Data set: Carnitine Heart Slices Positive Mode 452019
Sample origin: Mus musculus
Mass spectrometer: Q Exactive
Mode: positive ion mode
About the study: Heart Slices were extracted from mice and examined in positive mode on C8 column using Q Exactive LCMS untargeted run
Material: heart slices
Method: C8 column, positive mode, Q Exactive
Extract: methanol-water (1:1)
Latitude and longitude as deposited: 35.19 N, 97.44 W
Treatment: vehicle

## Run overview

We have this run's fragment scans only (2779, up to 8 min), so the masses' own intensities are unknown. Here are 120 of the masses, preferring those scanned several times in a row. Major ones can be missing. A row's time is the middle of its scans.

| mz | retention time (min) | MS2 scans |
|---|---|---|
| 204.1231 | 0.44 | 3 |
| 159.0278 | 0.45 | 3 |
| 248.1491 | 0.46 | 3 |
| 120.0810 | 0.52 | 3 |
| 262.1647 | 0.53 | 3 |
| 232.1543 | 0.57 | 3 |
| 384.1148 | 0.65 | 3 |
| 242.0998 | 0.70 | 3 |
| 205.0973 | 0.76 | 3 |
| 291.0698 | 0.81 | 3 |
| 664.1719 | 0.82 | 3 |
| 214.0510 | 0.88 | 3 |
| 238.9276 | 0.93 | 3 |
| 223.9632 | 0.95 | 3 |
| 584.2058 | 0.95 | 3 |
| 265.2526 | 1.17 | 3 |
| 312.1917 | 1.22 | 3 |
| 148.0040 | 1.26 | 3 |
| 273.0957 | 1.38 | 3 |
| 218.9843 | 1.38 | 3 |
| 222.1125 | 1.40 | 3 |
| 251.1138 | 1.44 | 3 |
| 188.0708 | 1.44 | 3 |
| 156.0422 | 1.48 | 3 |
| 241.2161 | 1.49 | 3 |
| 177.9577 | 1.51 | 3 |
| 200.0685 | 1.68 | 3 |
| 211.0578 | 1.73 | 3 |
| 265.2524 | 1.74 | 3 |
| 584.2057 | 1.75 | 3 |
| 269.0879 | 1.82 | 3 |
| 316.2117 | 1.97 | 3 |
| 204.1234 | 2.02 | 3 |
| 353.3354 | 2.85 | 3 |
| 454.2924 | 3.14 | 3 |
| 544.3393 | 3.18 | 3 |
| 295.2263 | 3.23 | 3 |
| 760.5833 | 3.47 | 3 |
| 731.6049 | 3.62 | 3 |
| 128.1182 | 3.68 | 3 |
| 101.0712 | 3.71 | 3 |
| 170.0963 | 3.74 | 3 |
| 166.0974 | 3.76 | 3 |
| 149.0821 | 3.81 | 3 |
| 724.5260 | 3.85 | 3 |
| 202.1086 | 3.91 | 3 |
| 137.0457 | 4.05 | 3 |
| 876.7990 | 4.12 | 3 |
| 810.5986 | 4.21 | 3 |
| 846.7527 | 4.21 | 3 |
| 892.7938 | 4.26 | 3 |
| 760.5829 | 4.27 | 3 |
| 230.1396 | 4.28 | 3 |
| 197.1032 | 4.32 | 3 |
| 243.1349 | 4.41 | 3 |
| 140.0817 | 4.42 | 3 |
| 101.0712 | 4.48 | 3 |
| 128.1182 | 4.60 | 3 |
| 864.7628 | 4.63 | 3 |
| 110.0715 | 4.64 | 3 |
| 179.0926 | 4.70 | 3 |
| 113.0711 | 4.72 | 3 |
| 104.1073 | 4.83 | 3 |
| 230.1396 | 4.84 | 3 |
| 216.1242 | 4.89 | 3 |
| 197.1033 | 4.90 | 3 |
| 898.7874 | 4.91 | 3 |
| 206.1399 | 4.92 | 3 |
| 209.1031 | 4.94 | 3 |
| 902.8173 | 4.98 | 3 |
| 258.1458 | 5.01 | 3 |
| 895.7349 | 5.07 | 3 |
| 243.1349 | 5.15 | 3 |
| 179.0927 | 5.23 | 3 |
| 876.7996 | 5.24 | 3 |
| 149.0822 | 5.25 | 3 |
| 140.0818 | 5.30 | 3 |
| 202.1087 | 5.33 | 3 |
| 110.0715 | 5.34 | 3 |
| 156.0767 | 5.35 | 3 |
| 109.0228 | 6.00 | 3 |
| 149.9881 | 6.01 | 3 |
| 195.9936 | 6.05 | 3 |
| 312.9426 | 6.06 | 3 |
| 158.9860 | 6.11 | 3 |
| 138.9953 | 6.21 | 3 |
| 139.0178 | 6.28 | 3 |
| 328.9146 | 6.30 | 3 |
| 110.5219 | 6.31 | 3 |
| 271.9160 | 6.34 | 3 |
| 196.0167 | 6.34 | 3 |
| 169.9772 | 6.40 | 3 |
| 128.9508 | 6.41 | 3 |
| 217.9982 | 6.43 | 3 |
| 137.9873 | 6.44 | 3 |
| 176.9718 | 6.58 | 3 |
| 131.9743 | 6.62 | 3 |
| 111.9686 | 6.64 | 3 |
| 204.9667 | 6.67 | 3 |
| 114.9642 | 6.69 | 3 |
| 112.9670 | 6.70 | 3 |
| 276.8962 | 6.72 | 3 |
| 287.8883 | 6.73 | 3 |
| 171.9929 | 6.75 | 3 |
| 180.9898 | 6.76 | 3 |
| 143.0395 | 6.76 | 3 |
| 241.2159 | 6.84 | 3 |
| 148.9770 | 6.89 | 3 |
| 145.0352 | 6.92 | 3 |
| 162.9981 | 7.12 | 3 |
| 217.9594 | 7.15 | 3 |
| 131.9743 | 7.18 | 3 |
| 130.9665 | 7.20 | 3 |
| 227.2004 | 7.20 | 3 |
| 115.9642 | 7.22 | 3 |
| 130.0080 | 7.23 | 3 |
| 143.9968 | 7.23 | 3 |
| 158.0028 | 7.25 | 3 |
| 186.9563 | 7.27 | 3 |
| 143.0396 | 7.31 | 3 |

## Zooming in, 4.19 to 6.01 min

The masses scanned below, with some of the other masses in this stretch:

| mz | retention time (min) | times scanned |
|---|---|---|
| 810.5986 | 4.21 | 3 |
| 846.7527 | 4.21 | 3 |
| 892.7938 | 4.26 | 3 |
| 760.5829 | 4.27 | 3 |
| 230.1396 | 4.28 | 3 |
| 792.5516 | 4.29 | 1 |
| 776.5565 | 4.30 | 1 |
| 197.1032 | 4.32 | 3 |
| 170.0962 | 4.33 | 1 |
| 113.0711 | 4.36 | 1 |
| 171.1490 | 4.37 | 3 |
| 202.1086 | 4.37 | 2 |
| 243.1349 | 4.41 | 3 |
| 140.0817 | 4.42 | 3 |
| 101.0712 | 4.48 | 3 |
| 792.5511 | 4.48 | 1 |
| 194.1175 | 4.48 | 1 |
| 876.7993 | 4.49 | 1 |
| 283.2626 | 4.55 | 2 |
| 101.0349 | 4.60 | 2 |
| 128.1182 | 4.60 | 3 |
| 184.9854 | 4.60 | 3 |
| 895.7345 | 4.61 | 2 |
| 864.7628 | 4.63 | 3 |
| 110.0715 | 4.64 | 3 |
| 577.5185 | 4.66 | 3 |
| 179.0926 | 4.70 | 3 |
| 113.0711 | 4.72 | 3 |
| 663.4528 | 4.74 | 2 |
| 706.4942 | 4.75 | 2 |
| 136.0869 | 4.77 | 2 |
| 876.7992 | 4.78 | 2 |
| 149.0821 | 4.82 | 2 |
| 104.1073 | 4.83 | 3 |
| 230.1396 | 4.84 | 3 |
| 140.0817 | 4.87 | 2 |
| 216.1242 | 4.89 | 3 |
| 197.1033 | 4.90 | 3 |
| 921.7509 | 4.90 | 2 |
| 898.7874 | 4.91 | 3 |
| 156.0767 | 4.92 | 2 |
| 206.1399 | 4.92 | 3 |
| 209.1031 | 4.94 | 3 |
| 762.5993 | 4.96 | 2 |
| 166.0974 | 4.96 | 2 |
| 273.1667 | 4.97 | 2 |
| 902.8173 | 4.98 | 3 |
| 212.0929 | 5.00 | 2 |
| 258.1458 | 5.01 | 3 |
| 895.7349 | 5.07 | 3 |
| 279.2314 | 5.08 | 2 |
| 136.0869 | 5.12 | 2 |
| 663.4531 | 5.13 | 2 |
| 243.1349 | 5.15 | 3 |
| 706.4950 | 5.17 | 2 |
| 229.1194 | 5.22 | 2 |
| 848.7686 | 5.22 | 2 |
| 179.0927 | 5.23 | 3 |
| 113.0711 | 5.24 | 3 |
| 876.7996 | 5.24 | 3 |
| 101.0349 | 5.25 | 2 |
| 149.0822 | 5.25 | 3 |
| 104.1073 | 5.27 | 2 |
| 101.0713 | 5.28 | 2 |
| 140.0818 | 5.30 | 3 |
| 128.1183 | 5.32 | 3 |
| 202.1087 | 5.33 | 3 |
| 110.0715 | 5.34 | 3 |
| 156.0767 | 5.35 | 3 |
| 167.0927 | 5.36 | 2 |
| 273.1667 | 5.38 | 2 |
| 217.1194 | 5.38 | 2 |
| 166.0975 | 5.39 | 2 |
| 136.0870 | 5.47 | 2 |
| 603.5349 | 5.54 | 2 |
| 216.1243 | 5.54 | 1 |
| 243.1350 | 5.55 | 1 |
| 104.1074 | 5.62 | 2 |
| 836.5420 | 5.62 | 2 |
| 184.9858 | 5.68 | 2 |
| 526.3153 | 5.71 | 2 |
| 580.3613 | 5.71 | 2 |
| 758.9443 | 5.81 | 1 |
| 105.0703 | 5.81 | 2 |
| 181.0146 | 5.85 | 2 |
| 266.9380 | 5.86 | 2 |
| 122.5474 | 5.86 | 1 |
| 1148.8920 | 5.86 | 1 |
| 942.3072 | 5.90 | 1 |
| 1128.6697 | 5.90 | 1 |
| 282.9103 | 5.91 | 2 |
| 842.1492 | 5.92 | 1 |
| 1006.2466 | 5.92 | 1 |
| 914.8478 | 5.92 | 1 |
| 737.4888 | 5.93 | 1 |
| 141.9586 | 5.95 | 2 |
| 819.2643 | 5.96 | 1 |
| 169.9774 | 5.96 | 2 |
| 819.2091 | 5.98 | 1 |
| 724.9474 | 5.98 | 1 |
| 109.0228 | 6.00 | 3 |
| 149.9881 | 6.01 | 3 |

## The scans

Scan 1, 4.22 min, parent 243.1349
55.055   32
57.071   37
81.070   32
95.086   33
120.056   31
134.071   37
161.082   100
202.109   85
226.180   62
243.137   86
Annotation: Low-mass fragments fit 134.071 C7H8N3+, 120.056 C6H6N3+, 95.086 C7H11+, 81.070 C6H9+, 57.071 C4H9+, 55.055 C4H7+. No confident formula. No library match.

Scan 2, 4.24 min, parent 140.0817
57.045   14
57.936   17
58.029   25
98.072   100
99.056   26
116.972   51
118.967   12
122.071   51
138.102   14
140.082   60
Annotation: Likely formula C6H9N3O ([M+H]+, ion C6H10N3O+).
Peaks: 140.082 C6H10N3O+ (precursor); 122.071 C6H8N3+; 99.056 C4H7N2O+; 98.072 C4H8N3+; 58.029 C2H4NO+; 57.045 C2H5N2+

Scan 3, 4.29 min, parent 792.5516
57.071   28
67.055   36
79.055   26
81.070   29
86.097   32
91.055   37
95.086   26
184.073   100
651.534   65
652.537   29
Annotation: Best ion formula, uncertain: C45H79NO8P+. Likely class: Glycerophospholipids.
Peaks: 184.073 C5H15NO4P+; 95.086 C7H11+; 91.055 C7H7+; 86.097 C5H12N+; 81.070 C6H9+; 79.055 C6H7+; 67.055 C5H7+; 57.071 C4H9+

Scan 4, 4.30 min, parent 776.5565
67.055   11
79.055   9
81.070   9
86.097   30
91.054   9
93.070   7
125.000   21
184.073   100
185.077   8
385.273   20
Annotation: Best ion formula, uncertain: C45H79NO7P+. Likely class: Glycerophospholipids.
Peaks: 184.073 C5H15NO4P+; 125.000 C2H6O4P+; 93.070 C7H9+; 91.054 C7H7+; 86.097 C5H12N+; 81.070 C6H9+; 79.055 C6H7+; 67.055 C5H7+

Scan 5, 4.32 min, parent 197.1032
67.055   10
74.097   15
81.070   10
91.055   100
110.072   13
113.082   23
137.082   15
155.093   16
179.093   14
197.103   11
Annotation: Likely formula C8H12N4O2 ([M+H]+, ion C8H13N4O2+). A better scan would help confirm this.
Peaks: 197.103 C8H13N4O2+ (precursor); 179.093 C8H11N4O+; 155.093 C6H11N4O+; 137.082 C6H9N4+; 113.082 C4H9N4+; 110.072 C5H8N3+; 81.070 C6H9+; 67.055 C5H7+

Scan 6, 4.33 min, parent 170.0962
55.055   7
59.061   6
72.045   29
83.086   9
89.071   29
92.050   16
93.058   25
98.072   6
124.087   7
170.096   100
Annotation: Composition C12H12N+; not identified further.

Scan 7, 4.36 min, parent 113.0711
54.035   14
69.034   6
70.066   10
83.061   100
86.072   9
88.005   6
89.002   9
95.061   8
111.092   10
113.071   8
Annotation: Likely formula C5H8N2O ([M+H]+, ion C5H9N2O+).
Peaks: 113.071 C5H9N2O+ (precursor); 95.061 C5H7N2+; 83.061 C4H7N2+; 70.066 C4H8N+; 69.034 C4H5O+; 54.035 C3H4N+

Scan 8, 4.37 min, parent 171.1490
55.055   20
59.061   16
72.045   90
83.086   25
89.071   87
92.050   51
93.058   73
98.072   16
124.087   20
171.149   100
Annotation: Likely formula C9H18N2O ([M+H]+, ion C9H19N2O+).
Structure candidates for C9H18N2O [M+H]+, most likely first: 3-Cyclohexyl-1,1-dimethylurea, CN(C)C(=O)NC1CCCCC1 (35%); none of these (65%)
Peaks: 171.149 C9H19N2O+ (precursor); 93.058 C6H7N+•; 92.050 C6H6N+; 89.071 C3H9N2O+; 83.086 C6H11+; 72.045 C3H6NO+; 59.061 C2H7N2+; 55.055 C4H7+

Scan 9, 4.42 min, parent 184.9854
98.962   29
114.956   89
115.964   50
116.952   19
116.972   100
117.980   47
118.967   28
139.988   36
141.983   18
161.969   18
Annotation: Reads as inorganic or metal-containing ion.

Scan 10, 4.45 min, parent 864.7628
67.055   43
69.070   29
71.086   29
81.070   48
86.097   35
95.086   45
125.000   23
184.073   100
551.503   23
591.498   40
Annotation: Low-mass fragments fit 95.086 C7H11+, 86.097 C5H12N+, 81.070 C6H9+, 71.086 C5H11+, 69.070 C5H9+, 67.055 C5H7+. No confident formula. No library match.

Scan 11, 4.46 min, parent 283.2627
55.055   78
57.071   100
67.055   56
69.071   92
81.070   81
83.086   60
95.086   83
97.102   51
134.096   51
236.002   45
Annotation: Likely formula C18H34O2 ([M+H]+, ion C18H35O2+). Likely class: Fatty Acyls.
Peaks: 97.102 C7H13+; 95.086 C7H11+; 83.086 C6H11+; 81.070 C6H9+; 69.071 C5H9+; 67.055 C5H7+; 57.071 C4H9+; 55.055 C4H7+

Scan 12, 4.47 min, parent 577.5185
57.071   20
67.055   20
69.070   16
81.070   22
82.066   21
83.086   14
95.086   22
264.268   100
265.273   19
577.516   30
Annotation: Best ion formula, uncertain: C37H69O4+.
Peaks: 577.516 C37H69O4+ (precursor); 95.086 C7H11+; 83.086 C6H11+; 81.070 C6H9+; 69.070 C5H9+; 67.055 C5H7+; 57.071 C4H9+

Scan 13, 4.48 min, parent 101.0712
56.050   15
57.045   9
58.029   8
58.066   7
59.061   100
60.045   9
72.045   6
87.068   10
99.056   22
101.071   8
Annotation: Likely formula C4H8N2O ([M+H]+, ion C4H9N2O+).
Peaks: 101.071 C4H9N2O+ (precursor); 72.045 C3H6NO+; 60.045 C2H6NO+; 59.061 C2H7N2+; 58.066 C3H8N+; 58.029 C2H4NO+; 57.045 C2H5N2+; 56.050 C3H6N+

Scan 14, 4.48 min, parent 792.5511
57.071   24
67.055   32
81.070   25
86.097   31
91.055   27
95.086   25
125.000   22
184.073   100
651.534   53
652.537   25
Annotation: Best ion formula, uncertain: C45H79NO8P+. Likely class: Glycerophospholipids.
Peaks: 184.073 C5H15NO4P+; 125.000 C2H6O4P+; 95.086 C7H11+; 91.055 C7H7+; 86.097 C5H12N+; 81.070 C6H9+; 67.055 C5H7+; 57.071 C4H9+

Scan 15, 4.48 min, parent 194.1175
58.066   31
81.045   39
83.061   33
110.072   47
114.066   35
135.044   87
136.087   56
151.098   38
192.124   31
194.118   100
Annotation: Composition C11H16NO2+; not identified further. A better scan would help confirm this.

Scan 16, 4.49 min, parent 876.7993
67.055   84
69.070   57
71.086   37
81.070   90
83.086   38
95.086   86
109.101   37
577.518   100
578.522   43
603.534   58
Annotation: Composition C55H106NO6+; not identified further. Likely class: Glycerolipids.
Peaks: 603.534 C39H71O4+; 109.101 C8H13+; 95.086 C7H11+; 83.086 C6H11+; 81.070 C6H9+; 71.086 C5H11+; 69.070 C5H9+; 67.055 C5H7+

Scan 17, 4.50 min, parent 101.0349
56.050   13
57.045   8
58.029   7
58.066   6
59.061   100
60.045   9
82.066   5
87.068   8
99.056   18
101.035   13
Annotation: Likely formula C3H4N2O2 ([M+H]+, ion C3H5N2O2+). Much of the strong signal is not assigned to this ion.

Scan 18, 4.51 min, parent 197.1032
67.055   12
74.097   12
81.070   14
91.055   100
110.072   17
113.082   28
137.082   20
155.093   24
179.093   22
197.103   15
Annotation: Likely formula C8H12N4O2 ([M+H]+, ion C8H13N4O2+). A better scan would help confirm this.
Peaks: 197.103 C8H13N4O2+ (precursor); 179.093 C8H11N4O+; 155.093 C6H11N4O+; 137.082 C6H9N4+; 113.082 C4H9N4+; 110.072 C5H8N3+; 81.070 C6H9+; 67.055 C5H7+

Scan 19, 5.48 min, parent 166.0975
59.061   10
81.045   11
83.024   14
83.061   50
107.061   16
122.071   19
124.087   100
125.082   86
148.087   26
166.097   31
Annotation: Likely formula C8H11N3O ([M+H]+, ion C8H12N3O+).
Structure candidates for C8H11N3O [M+H]+, most likely first: N-(2,5-dimethylpyrimidin-4-yl)acetamide, CC(=O)Nc1nc(C)ncc1C (in silico) (9%); CC(=O)Nc1cnc(C)nc1C (in silico) (4%); CC(=O)Nc1nc(C)cnc1C (in silico) (4%); none of these (83%)
Peaks: 166.097 C8H12N3O+ (precursor); 148.087 C8H10N3+; 124.087 C6H10N3+; 122.071 C6H8N3+; 107.061 C6H7N2+; 83.061 C4H7N2+; 83.024 C3H3N2O+; 81.045 C4H5N2+; 59.061 C2H7N2+

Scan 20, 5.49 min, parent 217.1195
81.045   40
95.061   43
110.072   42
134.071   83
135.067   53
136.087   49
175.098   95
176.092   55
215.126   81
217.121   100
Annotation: Best ion formula, uncertain: C10H13N6+.
Peaks: 217.121 C10H13N6+ (precursor); 175.098 C9H11N4+; 136.087 C7H10N3+; 135.067 C6H7N4+; 134.071 C7H8N3+; 110.072 C5H8N3+; 95.061 C5H7N2+; 81.045 C4H5N2+

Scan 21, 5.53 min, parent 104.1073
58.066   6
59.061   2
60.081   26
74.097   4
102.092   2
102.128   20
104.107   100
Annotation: Best ion formula, uncertain: C5H14NO+. Possibly formed in the source.
Peaks: 104.107 C5H14NO+ (precursor); 74.097 C4H12N+; 60.081 C3H10N+; 58.066 C3H8N+

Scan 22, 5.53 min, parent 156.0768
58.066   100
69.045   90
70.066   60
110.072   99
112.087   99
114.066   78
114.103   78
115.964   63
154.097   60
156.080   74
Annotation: Neutral losses: C2H2O to 114.066, CO2 to 112.087, CH2O2 to 110.072. Tentative formulas, best first: C6H10N3O2+, score 0.71. The first would be C6H9N3O2 as [M+H]+. If C6H10N3O2+: assigned ions: 114.066 C4H8N3O+, 112.087 C5H10N3+, 110.072 C5H8N3+, 70.066 C4H8N+, 69.045 C3H5N2+, 58.066 C3H8N+. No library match.

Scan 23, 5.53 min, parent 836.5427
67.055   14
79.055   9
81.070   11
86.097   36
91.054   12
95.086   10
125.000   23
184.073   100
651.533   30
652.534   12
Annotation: Best ion formula, uncertain: C44H80NNaO10P+. This ion alone may not settle the call.
Peaks: 95.086 C7H11+; 91.054 C7H7+; 86.097 C5H12N+; 81.070 C6H9+; 79.055 C6H7+; 67.055 C5H7+

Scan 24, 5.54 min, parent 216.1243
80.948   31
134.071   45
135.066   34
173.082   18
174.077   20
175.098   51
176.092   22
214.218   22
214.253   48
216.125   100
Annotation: Best ion formula, uncertain: C11H14N5+.
Peaks: 216.125 C11H14N5+ (precursor); 175.098 C9H11N4+; 173.082 C9H9N4+; 135.066 C6H7N4+; 134.071 C7H8N3+

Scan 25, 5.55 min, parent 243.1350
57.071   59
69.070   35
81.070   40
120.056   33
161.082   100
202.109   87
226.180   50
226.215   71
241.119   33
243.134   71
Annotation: Low-mass fragments fit 120.056 C6H6N3+, 81.070 C6H9+, 69.070 C5H9+, 57.071 C4H9+. No confident formula. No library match.

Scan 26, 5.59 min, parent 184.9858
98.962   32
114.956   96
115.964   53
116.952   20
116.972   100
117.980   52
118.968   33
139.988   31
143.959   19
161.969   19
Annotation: Reads as inorganic or metal-containing ion.

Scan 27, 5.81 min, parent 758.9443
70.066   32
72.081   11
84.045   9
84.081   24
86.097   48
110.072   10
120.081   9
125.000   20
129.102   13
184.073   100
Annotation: Low-mass fragments fit 120.081 C8H10N+, 110.072 C5H8N3+, 86.097 C5H12N+, 84.081 C5H10N+, 84.045 C4H6NO+, 72.081 C4H10N+, 70.066 C4H8N+. Often a marker: 84.081 (lysine or pipecolate immonium), 70.066 (proline immonium); isomers are possible. No confident formula. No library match.

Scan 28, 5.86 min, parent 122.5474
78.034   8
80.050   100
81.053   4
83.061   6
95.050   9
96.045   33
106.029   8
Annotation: No confident formula. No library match.

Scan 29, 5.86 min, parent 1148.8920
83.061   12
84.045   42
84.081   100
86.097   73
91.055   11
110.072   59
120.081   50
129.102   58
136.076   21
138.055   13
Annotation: Low-mass fragments fit 120.081 C8H10N+, 110.072 C5H8N3+, 91.055 C7H7+, 86.097 C5H12N+, 84.081 C5H10N+, 84.045 C4H6NO+, 83.061 C4H7N2+. Often a marker: 120.081 (phenylalanine immonium), 110.072 (histidine immonium), 84.081 (lysine or pipecolate immonium); isomers are possible. No confident formula. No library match.

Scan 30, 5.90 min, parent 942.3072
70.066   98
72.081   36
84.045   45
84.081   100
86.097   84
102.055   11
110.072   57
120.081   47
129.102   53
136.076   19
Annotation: Low-mass fragments fit 120.081 C8H10N+, 110.072 C5H8N3+, 102.055 C4H8NO2+, 86.097 C5H12N+, 84.081 C5H10N+, 84.045 C4H6NO+, 72.081 C4H10N+, 70.066 C4H8N+. Often a marker: 120.081 (phenylalanine immonium), 110.072 (histidine immonium), 84.081 (lysine or pipecolate immonium); isomers are possible. No confident formula. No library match.

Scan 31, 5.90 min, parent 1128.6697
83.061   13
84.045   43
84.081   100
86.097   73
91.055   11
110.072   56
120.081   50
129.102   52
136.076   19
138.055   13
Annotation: Low-mass fragments fit 120.081 C8H10N+, 110.072 C5H8N3+, 91.055 C7H7+, 86.097 C5H12N+, 84.081 C5H10N+, 84.045 C4H6NO+, 83.061 C4H7N2+. Often a marker: 120.081 (phenylalanine immonium), 110.072 (histidine immonium), 84.081 (lysine or pipecolate immonium); isomers are possible. No confident formula. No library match.

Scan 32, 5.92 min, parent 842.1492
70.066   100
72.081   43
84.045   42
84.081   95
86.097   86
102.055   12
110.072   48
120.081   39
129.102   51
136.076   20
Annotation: Low-mass fragments fit 120.081 C8H10N+, 110.072 C5H8N3+, 102.055 C4H8NO2+, 86.097 C5H12N+, 84.081 C5H10N+, 84.045 C4H6NO+, 72.081 C4H10N+, 70.066 C4H8N+. Often a marker: 120.081 (phenylalanine immonium), 110.072 (histidine immonium), 84.081 (lysine or pipecolate immonium); isomers are possible. No confident formula. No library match.

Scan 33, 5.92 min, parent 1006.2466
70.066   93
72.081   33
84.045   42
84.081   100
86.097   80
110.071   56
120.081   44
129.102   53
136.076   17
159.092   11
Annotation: Low-mass fragments fit 159.092 C10H11N2+, 120.081 C8H10N+, 110.071 C5H8N3+, 86.097 C5H12N+, 84.081 C5H10N+, 84.045 C4H6NO+, 72.081 C4H10N+, 70.066 C4H8N+. Often a marker: 120.081 (phenylalanine immonium), 110.071 (histidine immonium), 84.081 (lysine or pipecolate immonium); isomers are possible. No confident formula. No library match.

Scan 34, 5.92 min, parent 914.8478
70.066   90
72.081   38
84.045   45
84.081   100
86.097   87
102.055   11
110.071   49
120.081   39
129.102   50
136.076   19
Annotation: Low-mass fragments fit 120.081 C8H10N+, 110.071 C5H8N3+, 102.055 C4H8NO2+, 86.097 C5H12N+, 84.081 C5H10N+, 84.045 C4H6NO+, 72.081 C4H10N+, 70.066 C4H8N+. Often a marker: 120.081 (phenylalanine immonium), 110.071 (histidine immonium), 84.081 (lysine or pipecolate immonium); isomers are possible. No confident formula. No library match.

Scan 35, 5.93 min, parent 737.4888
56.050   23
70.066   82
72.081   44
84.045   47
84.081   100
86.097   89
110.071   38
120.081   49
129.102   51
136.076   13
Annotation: Low-mass fragments fit 120.081 C8H10N+, 110.071 C5H8N3+, 86.097 C5H12N+, 84.081 C5H10N+, 84.045 C4H6NO+, 72.081 C4H10N+, 70.066 C4H8N+, 56.050 C3H6N+. Often a marker: 120.081 (phenylalanine immonium), 110.071 (histidine immonium), 84.081 (lysine or pipecolate immonium); isomers are possible. No confident formula. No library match.

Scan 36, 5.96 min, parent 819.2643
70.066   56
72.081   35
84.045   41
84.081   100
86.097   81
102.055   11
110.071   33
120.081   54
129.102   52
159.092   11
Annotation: Low-mass fragments fit 159.092 C10H11N2+, 120.081 C8H10N+, 110.071 C5H8N3+, 102.055 C4H8NO2+, 86.097 C5H12N+, 84.081 C5H10N+, 84.045 C4H6NO+, 72.081 C4H10N+, 70.066 C4H8N+. Often a marker: 120.081 (phenylalanine immonium), 110.071 (histidine immonium), 86.097 (leucine or isoleucine immonium); isomers are possible. No confident formula. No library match.

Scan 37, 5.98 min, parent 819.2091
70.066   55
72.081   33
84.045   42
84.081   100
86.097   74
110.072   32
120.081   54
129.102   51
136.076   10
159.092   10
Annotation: Low-mass fragments fit 159.092 C10H11N2+, 120.081 C8H10N+, 110.072 C5H8N3+, 86.097 C5H12N+, 84.081 C5H10N+, 84.045 C4H6NO+, 72.081 C4H10N+, 70.066 C4H8N+. Often a marker: 120.081 (phenylalanine immonium), 110.072 (histidine immonium), 86.097 (leucine or isoleucine immonium); isomers are possible. No confident formula. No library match.

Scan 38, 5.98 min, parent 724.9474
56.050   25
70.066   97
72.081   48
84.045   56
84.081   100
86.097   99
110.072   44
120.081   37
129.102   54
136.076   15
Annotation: Low-mass fragments fit 120.081 C8H10N+, 110.072 C5H8N3+, 86.097 C5H12N+, 84.081 C5H10N+, 84.045 C4H6NO+, 72.081 C4H10N+, 70.066 C4H8N+, 56.050 C3H6N+. Often a marker: 120.081 (phenylalanine immonium), 110.072 (histidine immonium), 84.081 (lysine or pipecolate immonium); isomers are possible. No confident formula. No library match.

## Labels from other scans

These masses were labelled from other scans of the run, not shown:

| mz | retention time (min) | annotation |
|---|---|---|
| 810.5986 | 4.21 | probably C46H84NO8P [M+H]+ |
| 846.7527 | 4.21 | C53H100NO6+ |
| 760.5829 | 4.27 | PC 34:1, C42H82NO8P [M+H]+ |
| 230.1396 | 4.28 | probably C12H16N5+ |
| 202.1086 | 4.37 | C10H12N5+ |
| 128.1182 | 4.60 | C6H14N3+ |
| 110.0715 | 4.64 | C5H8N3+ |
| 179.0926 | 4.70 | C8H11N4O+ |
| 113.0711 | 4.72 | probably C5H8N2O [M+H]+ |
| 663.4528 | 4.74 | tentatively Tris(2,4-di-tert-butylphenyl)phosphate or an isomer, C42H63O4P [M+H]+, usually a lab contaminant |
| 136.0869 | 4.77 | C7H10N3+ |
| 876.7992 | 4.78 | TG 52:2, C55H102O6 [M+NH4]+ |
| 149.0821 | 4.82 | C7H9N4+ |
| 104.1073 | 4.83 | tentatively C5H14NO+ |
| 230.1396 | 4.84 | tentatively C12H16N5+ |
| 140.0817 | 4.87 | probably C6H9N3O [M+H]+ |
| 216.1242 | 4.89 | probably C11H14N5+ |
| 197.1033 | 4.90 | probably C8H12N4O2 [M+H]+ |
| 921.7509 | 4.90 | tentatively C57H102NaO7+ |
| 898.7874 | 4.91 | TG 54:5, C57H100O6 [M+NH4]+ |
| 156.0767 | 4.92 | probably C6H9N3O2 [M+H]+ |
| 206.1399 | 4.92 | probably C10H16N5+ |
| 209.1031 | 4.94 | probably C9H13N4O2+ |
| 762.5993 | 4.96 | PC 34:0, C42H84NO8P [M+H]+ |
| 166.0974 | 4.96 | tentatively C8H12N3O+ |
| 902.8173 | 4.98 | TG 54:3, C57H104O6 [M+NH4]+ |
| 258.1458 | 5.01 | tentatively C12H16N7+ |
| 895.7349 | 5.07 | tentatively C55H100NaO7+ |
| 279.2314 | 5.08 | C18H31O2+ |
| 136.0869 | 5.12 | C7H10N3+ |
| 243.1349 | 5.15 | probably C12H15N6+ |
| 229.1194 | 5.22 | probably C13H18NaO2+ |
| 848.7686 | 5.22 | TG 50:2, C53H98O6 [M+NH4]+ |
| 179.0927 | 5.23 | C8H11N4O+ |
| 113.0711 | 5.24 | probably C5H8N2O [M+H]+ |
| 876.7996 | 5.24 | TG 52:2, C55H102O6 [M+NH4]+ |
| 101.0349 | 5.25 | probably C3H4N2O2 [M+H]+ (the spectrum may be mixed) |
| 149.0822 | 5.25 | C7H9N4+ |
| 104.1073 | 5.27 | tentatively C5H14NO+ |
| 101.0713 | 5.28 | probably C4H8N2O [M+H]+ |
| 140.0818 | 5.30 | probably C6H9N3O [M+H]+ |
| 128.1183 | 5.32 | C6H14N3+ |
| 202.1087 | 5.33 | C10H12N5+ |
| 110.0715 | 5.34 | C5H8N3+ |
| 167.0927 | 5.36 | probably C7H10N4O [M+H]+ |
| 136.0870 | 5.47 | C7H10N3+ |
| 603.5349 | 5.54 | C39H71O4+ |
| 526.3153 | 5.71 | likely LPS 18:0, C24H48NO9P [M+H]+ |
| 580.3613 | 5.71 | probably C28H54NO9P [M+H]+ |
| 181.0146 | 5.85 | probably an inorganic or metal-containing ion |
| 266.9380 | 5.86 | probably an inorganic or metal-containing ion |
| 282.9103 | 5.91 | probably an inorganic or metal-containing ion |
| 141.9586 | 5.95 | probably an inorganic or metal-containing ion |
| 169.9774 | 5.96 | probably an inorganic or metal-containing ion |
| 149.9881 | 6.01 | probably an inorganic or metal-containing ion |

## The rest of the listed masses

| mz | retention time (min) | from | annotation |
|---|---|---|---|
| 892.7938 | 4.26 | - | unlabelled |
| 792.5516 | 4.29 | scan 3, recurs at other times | tentatively C45H79NO8P+ (perhaps background, or a peak's tail) |
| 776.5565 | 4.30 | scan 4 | tentatively C45H79NO7P+ |
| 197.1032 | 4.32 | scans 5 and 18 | probably C8H12N4O2 [M+H]+ |
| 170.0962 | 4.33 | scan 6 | probably C12H12N+ |
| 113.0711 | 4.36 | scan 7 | probably C5H8N2O [M+H]+ |
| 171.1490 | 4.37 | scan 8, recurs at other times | probably C9H18N2O [M+H]+ (perhaps background, or a peak's tail) |
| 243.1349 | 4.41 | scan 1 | unlabelled |
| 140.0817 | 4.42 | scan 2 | probably C6H9N3O [M+H]+ |
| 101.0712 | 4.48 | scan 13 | probably C4H8N2O [M+H]+ |
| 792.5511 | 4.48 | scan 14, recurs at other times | tentatively C45H79NO8P+ (perhaps background, or a peak's tail) |
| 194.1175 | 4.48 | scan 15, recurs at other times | probably C11H16NO2+ (perhaps background, or a peak's tail) |
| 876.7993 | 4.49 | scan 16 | C55H106NO6+ |
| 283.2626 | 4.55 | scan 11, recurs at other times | probably C18H34O2 [M+H]+ (perhaps background, or a peak's tail) |
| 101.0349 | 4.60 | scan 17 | probably C3H4N2O2 [M+H]+ (the spectrum may be mixed) |
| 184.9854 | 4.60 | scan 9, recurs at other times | probably an inorganic or metal-containing ion (perhaps background, or a peak's tail) |
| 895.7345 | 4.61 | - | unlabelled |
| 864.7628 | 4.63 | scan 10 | unlabelled |
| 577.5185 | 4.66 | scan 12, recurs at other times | tentatively C37H69O4+ (perhaps background, or a peak's tail) |
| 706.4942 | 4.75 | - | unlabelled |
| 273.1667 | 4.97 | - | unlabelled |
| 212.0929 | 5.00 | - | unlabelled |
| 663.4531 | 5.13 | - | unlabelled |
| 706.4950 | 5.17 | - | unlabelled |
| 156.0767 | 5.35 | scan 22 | unlabelled |
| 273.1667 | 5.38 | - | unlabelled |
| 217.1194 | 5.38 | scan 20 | tentatively C10H13N6+ |
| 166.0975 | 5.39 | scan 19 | probably C8H11N3O [M+H]+ |
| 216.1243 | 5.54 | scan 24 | tentatively C11H14N5+ |
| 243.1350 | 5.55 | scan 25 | unlabelled |
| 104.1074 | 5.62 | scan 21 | tentatively C5H14NO+ |
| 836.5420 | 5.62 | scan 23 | tentatively C44H80NNaO10P+ |
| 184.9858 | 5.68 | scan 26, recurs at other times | probably an inorganic or metal-containing ion (perhaps background, or a peak's tail) |
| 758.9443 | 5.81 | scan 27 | unlabelled |
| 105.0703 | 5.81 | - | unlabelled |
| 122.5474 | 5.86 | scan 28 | unlabelled |
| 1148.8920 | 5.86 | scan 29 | unlabelled |
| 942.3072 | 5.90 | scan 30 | unlabelled |
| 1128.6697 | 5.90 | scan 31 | unlabelled |
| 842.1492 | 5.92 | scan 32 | unlabelled |
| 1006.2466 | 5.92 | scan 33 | unlabelled |
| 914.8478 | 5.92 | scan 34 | unlabelled |
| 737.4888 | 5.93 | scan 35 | unlabelled |
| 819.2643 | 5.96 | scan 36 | unlabelled |
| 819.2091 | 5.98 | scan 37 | unlabelled |
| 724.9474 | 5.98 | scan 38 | unlabelled |
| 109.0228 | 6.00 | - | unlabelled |